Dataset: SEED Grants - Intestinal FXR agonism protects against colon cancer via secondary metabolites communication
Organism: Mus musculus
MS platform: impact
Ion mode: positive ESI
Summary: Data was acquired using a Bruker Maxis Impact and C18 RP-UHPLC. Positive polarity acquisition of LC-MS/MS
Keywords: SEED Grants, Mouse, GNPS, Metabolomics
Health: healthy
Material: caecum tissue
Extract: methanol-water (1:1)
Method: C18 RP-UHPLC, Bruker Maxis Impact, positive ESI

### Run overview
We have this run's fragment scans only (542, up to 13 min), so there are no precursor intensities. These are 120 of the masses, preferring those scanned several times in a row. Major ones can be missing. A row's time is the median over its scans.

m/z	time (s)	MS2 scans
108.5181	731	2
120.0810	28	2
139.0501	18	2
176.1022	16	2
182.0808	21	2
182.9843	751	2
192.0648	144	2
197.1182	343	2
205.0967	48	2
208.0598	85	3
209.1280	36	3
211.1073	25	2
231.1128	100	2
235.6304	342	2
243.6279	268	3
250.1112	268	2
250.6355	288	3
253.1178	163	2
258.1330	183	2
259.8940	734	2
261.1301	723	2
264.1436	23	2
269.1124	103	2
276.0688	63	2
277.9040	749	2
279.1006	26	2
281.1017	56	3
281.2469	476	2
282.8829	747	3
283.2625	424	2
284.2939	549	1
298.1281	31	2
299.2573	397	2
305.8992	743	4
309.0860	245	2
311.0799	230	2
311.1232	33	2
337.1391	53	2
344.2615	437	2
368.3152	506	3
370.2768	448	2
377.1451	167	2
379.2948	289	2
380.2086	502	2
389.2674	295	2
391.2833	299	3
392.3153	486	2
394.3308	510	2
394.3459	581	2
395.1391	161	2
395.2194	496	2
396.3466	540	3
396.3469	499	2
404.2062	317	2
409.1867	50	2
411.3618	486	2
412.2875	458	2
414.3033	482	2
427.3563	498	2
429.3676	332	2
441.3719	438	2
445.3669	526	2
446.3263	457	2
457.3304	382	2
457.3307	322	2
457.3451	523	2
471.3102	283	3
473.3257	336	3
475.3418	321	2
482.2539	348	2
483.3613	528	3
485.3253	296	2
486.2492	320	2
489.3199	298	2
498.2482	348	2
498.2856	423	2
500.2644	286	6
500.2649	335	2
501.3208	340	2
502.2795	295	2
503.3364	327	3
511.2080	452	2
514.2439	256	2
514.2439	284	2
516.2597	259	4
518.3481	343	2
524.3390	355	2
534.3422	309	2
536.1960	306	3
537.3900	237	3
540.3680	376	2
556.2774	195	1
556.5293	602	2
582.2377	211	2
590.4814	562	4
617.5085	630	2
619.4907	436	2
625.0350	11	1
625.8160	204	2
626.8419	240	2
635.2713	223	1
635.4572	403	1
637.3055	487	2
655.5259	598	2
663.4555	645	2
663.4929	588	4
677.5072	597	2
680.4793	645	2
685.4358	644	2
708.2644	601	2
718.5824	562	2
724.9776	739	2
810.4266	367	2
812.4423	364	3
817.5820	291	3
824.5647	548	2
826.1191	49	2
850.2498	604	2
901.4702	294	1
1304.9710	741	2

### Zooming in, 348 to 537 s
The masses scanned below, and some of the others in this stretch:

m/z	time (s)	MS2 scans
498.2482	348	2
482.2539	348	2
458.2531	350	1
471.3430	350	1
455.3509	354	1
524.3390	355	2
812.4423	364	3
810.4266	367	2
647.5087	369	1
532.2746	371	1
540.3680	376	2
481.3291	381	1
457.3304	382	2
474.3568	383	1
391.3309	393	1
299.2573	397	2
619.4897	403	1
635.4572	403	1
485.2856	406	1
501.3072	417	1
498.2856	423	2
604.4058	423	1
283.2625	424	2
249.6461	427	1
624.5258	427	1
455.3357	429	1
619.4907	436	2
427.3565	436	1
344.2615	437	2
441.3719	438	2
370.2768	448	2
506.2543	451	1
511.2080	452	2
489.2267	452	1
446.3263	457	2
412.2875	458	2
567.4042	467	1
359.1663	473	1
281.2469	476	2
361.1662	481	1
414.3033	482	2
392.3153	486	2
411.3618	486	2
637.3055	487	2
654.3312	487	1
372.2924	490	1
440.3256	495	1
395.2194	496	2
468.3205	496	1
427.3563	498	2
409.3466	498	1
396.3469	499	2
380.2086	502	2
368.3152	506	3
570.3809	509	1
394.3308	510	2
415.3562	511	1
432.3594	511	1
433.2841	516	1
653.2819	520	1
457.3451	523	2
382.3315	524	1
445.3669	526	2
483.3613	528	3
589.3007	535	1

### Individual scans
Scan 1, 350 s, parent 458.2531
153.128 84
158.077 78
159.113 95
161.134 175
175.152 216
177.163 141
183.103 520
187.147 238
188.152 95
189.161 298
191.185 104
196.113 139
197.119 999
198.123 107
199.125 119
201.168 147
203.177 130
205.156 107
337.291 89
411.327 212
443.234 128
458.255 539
Ion formula probably C26H36NO6+. A better scan would help confirm this.

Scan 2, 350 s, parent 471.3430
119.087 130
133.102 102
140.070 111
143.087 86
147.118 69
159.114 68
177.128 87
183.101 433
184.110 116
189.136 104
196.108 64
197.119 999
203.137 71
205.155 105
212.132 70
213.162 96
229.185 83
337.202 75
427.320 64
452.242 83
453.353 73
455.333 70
Ion formula probably C28H48NaO4+.

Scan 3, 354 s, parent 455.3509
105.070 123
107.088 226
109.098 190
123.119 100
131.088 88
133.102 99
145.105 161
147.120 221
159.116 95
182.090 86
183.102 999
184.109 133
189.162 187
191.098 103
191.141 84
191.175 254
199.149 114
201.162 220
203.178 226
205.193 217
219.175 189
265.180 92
Ion C30H47O3+, likely [M+H]+ of C30H46O3; structure open.

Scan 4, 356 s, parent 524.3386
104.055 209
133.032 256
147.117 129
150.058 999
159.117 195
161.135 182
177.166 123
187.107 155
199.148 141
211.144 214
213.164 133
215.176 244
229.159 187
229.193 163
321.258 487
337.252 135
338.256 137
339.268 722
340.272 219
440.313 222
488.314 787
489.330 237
Ion formula C29H50NO5S+; adduct and structure open. A better scan would help confirm this.

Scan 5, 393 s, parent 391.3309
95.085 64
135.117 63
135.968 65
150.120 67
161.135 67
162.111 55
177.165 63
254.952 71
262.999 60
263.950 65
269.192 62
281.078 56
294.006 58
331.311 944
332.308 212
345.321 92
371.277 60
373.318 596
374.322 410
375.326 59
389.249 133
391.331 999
Ion formula C24H43N2O2+; adduct and structure open. Estimated probability 0.93.
Peak formulas, by exact mass: 391.331 C24H43N2O2+ (precursor); 332.308 C23H40O+•; 331.311 C22H39N2+ (C2H4O2 lost); 177.165 C13H21+; 135.117 C10H15+; 95.085 C7H11+

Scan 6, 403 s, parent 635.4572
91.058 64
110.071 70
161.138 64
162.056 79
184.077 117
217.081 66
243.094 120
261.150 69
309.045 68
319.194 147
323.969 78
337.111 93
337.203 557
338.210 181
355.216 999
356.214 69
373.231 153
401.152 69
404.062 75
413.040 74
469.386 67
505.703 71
Low-mass fragments fit 110.071 C5H8N3+. Formula: undetermined. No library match.

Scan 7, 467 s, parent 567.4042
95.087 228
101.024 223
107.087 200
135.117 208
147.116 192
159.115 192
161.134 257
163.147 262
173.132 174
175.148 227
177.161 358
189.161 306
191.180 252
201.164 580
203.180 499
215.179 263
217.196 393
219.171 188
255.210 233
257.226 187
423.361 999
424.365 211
Ion formula C36H55O5+; adduct and structure open. Estimated probability 0.97. Class: Prenol lipids.
Peak formulas, by exact mass: 423.361 C30H47O+ (C6H8O4 lost); 257.226 C19H29+; 255.210 C19H27+; 217.196 C16H25+; 215.179 C16H23+; 203.180 C15H23+; 201.164 C15H21+; 191.180 C14H23+; 175.148 C13H19+; 173.132 C13H17+; 163.147 C12H19+; 147.116 C11H15+; 135.117 C10H15+; 101.024 C4H5O3+

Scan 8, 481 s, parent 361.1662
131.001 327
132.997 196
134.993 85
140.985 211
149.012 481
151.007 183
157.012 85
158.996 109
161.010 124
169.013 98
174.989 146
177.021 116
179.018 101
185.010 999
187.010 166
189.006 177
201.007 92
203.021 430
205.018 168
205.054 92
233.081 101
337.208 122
Reads as metal adduct ion. A better scan would help confirm this. Estimated probability 0.78.

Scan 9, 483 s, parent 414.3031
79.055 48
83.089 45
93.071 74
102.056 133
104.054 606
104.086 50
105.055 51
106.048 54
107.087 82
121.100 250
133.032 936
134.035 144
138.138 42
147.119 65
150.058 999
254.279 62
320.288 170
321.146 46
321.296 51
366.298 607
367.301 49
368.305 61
Likely the lipid FA 18:1 amide of methionine (C23H43NO3S, [M+H]+). A better scan would help confirm this. Estimated probability 0.71.
Peak formulas, by exact mass: 150.058 C5H12NO2S+; 147.119 C8H19S+; 133.032 C5H9O2S+; 121.100 C9H13+; 104.054 C4H10NS+; 79.055 C6H7+

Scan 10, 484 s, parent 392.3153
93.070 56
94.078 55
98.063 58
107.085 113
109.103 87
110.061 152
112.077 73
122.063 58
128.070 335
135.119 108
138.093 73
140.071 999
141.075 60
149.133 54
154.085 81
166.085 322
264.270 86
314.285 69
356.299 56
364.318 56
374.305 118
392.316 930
Ion formula C24H42NO3+; adduct and structure open. A better scan would help confirm this. Estimated probability 0.97.
Peak formulas, by exact mass: 392.316 C24H42NO3+ (precursor); 374.305 C24H40NO2+ (H2O lost); 154.085 C8H12NO2+; 149.133 C11H17+; 140.071 C7H10NO2+; 128.070 C6H10NO2+; 110.061 C6H8NO+; 107.085 C8H11+; 93.070 C7H9+

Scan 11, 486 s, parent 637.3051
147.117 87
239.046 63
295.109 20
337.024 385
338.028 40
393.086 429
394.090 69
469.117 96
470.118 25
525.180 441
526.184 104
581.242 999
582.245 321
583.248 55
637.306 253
Ion formula probably C33H51O8P2+. Estimated probability 0.58.
Ranked candidates for C33H50O8P2 [M+H]+: CC(C)(C)c1ccc(OP2(=O)OCC3(CO2)COP(=O)(Oc2ccc(C(C)(C)C)cc2C(C)(C)C)OC3)c(C(C)(C)C)c1: 0.47; other: 0.53
Peak formulas, by exact mass: 637.306 C33H51O8P2+ (precursor); 581.242 C29H43O8P2+ (C4H8 lost); 525.180 C25H35O8P2+ (C8H16 lost); 469.117 C21H27O8P2+ (C12H24 lost); 393.086 C15H23O8P2+; 337.024 C11H15O8P2+; 239.046 C11H12O4P+; 147.117 C11H15+

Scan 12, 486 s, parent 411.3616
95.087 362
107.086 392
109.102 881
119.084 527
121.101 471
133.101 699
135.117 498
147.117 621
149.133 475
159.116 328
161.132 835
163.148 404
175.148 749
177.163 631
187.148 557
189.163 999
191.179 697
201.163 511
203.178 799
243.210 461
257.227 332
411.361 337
Ion C29H47O+, likely [M+H]+ of C29H46O; structure open. Estimated probability 0.83. Class: Prenol lipids.
Ranked candidates for C29H46O [M+H]+: CC1(C)CCC2CCC3(C)C(=CCC4C5(C)CCC(=O)C(C)(C)C5CCC43C)C2C1: 0.29; CC1CCC2(C)CCC3(C)C(=CCC4C5(C)CCC(=O)C(C)C5CCC43C)C2C1C: 0.03; other: 0.68
Peak formulas, by exact mass: 411.361 C29H47O+ (precursor); 257.227 C19H29+ (C10H18O lost); 243.210 C18H27+ (C11H20O lost); 203.178 C15H23+; 201.163 C15H21+; 191.179 C14H23+; 189.163 C14H21+; 187.148 C14H19+; 177.163 C13H21+; 175.148 C13H19+; 163.148 C12H19+; 161.132 C12H17+; 159.116 C12H15+; 149.133 C11H17+; 147.117 C11H15+; 135.117 C10H15+; 133.101 C10H13+; 121.101 C9H13+; 109.102 C8H13+; 107.086 C8H11+

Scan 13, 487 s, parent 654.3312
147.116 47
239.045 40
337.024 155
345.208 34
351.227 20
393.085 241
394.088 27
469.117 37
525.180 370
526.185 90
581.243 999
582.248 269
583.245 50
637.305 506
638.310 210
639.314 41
Ion formula probably C33H54NO8P2+. This spectrum alone may not be enough to confirm it. Estimated probability 0.67.
Ranked candidates for C33H50O8P2 [M+NH4]+: CC(C)(C)c1ccc(OP2(=O)OCC3(CO2)COP(=O)(Oc2ccc(C(C)(C)C)cc2C(C)(C)C)OC3)c(C(C)(C)C)c1: 0.34; other: 0.66
Peak formulas, by exact mass: 637.305 C33H51O8P2+ (NH3 lost); 581.243 C29H43O8P2+ (C4H11N lost); 525.180 C25H35O8P2+ (C8H19N lost); 393.085 C15H23O8P2+; 337.024 C11H15O8P2+; 239.045 C4H17O7P2+; 147.116 C11H15+

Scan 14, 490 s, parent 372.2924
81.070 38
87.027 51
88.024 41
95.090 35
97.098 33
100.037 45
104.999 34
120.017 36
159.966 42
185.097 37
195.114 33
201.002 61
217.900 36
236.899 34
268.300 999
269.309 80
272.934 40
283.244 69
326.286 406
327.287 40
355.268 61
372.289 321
Ion formula probably C21H42NO2S+. A better scan would help confirm this. Estimated probability 0.78.
Ranked candidates for C21H41NO2S [M+H]+: 2-(octadec-9-enylamino)-3-sulfanylpropanoic acid, CCCCCCCCC=CCCCCCCCCNC(CS)C(=O)O: 0.12; other: 0.88
Peak formulas, by exact mass: 372.289 C21H42NO2S+ (precursor); 355.268 C21H39O2S+ (NH3 lost); 283.244 C18H35S+ (C3H7NO2 lost); 268.300 C18H38N+ (C3H4O2S lost)

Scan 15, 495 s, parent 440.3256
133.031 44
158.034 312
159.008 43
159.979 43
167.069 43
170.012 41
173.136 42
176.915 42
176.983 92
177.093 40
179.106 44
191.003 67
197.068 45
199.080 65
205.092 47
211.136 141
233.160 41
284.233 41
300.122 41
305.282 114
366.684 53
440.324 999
Formula: undetermined. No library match.

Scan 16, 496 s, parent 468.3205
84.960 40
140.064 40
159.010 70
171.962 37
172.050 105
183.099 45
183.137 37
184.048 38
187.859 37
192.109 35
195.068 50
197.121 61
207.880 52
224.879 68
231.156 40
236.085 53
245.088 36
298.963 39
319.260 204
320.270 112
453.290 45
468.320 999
Ion formula probably C28H42N3O3+.

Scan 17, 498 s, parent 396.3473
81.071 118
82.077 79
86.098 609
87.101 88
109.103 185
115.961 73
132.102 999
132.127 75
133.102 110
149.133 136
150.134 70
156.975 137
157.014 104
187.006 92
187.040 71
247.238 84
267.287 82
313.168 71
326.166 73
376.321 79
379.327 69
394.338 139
Likely the lipid FA 18:1 amide of leucine (C24H45NO3, [M+H]+).

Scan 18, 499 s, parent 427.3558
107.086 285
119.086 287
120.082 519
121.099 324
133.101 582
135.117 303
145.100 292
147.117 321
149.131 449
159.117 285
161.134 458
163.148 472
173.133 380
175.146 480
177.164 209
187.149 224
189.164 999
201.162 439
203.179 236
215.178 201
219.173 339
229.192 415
Low-mass fragments fit 173.133 C13H17+, 163.148 C12H19+, 159.117 C12H15+, 147.117 C11H15+, 133.101 C10H13+, 119.086 C9H11+. Formula: undetermined. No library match.

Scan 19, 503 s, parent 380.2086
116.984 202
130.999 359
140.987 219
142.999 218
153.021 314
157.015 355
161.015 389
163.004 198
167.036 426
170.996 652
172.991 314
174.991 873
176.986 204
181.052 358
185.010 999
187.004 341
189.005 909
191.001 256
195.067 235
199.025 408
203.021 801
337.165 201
Reads as metal adduct ion. Estimated probability 0.60.

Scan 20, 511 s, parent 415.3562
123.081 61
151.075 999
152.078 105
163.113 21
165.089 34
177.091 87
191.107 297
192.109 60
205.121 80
Ion C28H47O2+, likely [M+H]+ of C28H46O2; structure open. Estimated probability 0.70. Class: Prenol lipids.
Ranked candidates for C28H46O2 [M+H]+: CC(C)=CCCC(C)CCCC(C)CCCC1(C)CCc2cc(O)c(C)c(C)c2O1: 0.28; CC(C)=CCCC(C)CCCC(C)CCCC1(C)CCc2c(C)c(O)cc(C)c2O1: 0.13; other: 0.59
Peak formulas, by exact mass: 191.107 C12H15O2+; 177.091 C11H13O2+; 151.075 C9H11O2+; 123.081 C8H11O+

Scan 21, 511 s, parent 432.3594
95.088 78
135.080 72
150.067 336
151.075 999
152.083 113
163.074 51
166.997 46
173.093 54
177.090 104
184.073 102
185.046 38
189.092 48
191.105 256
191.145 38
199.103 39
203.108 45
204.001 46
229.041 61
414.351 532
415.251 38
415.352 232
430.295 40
Low-mass fragments fit 135.080 C9H11O+. Ranked ion formulas (unconfirmed): C24H51NO3P+, score 0.28. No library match.

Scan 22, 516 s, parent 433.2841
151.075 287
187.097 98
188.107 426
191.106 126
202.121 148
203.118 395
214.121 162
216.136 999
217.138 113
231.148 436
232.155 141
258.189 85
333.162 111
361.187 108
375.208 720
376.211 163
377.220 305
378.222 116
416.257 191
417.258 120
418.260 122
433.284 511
Ion formula probably C28H37N2O2+. A better scan would help confirm this.

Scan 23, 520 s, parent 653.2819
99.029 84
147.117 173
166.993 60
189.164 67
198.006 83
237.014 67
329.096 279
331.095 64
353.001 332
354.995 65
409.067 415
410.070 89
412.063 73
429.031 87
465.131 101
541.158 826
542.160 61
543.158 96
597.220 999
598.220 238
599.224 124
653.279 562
Formula only (level 4): C36H39F3N2O6, [M+H]+.
Peak formulas, by exact mass: 653.279 C36H40F3N2O6+ (precursor); 597.220 C32H32F3N2O6+ (C4H8 lost); 541.158 C28H24F3N2O6+ (C8H16 lost); 465.131 C27H20F3O4+ (C9H20N2O2 lost); 429.031 C20H8F3N2O6+; 412.063 C21H12F2NO6+; 409.067 C23H12F3O4+; 331.095 C21H15O4+

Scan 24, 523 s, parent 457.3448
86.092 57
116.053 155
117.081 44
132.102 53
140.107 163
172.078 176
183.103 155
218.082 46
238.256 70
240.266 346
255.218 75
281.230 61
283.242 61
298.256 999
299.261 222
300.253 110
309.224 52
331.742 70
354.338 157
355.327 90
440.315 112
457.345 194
Low-mass fragments fit 140.107 C8H14NO+, 132.102 C6H14NO2+. Formula: undetermined. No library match.

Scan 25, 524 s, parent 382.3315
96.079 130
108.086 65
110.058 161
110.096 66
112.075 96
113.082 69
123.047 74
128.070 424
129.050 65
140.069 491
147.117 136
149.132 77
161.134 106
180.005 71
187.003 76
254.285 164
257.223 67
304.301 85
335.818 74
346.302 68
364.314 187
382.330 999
Ion formula probably C23H44NO3+. A better scan would help confirm this.

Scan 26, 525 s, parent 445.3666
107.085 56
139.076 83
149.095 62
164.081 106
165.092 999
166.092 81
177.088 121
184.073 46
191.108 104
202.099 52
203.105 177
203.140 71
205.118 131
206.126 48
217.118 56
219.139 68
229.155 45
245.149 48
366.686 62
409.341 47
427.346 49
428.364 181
Ion formula C29H49O3+; adduct and structure open. A better scan would help confirm this.

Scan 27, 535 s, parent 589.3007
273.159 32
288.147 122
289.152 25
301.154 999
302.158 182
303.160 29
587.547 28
Ion C33H41N4O6+, likely [M+H]+ of C33H40N4O6; structure open. Estimated probability 0.78. Class: Tetrapyrroles and derivatives.
Ranked candidates for C33H40N4O6 [M+H]+: CCC1=C(C)C(=Cc2[nH]c(Cc3[nH]c(C=C4NC(=O)C(CC)=C4C)c(C)c3CCC(=O)O)c(CCC(=O)O)c2C)NC1=O: 0.25; CCC1=C(C)C(=Cc2[nH]c(Cc3[nH]c(C=C4NC(=O)C(C)=C4CC)c(C)c3CCC(=O)O)c(CCC(=O)O)c2C)NC1=O: 0.20; CCC1=C(C)C(=O)N=C1Cc1[nH]c(Cc2[nH]c(CC3=NC(=O)C(C)=C3CC)c(C)c2CCC(=O)O)c(CCC(=O)O)c1C: 0.06; CCC1=C(C)C(=O)NC1=Cc1[nH]c(Cc2[nH]c(CC3=NC(=O)C(C)=C3CC)c(CCC(=O)O)c2C)c(C)c1CCC(=O)O: 0.04; other: 0.45
Peak formulas, by exact mass: 301.154 C17H21N2O3+; 288.147 C16H20N2O3+•

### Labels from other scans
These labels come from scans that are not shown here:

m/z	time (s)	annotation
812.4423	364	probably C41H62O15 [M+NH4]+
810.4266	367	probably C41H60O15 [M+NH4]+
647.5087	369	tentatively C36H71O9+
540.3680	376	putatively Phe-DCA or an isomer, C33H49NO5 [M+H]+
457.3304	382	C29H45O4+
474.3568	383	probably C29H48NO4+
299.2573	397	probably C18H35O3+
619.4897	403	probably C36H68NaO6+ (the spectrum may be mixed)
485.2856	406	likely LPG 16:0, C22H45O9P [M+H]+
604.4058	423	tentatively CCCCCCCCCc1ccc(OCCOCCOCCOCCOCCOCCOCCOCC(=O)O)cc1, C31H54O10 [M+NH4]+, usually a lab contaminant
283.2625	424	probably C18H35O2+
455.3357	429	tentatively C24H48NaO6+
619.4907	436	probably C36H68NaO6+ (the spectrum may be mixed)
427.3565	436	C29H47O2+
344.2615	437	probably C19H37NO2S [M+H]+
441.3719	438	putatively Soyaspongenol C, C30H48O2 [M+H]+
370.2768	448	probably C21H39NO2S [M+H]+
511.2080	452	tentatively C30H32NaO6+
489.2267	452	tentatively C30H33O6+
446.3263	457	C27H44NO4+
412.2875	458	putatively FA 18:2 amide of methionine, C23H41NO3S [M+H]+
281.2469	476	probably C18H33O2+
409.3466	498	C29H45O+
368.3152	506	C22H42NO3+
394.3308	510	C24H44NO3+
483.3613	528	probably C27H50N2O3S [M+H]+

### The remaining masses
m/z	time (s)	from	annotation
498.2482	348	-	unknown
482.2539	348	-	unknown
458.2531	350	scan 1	tentatively C26H36NO6+
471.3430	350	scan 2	tentatively C28H48NaO4+
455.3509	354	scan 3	probably C30H46O3 [M+H]+
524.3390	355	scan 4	probably C29H50NO5S+
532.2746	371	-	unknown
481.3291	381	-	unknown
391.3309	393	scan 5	C24H43N2O2+
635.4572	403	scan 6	unknown
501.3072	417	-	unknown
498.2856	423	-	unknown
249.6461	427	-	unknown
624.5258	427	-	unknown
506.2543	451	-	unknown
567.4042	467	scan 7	C36H55O5+
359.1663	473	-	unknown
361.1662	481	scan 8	probably a metal adduct ion
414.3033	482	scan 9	likely FA 18:1 amide of methionine, C23H43NO3S [M+H]+
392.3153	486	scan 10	probably C24H42NO3+
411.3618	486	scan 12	probably C29H46O [M+H]+
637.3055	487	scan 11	tentatively C33H51O8P2+
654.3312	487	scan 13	tentatively C33H54NO8P2+
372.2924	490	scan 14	tentatively C21H42NO2S+
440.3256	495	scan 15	unknown
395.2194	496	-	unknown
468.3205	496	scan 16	tentatively C28H42N3O3+
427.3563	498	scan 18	unknown
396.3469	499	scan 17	likely FA 18:1 amide of leucine, C24H45NO3 [M+H]+
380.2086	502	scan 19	probably a metal adduct ion
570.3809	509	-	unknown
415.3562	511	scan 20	probably C28H46O2 [M+H]+
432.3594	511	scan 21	unknown
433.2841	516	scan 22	tentatively C28H37N2O2+
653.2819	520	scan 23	probably C36H39F3N2O6 [M+H]+
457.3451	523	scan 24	unknown
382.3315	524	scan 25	tentatively C23H44NO3+
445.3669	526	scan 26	probably C29H49O3+
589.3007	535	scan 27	probably C33H40N4O6 [M+H]+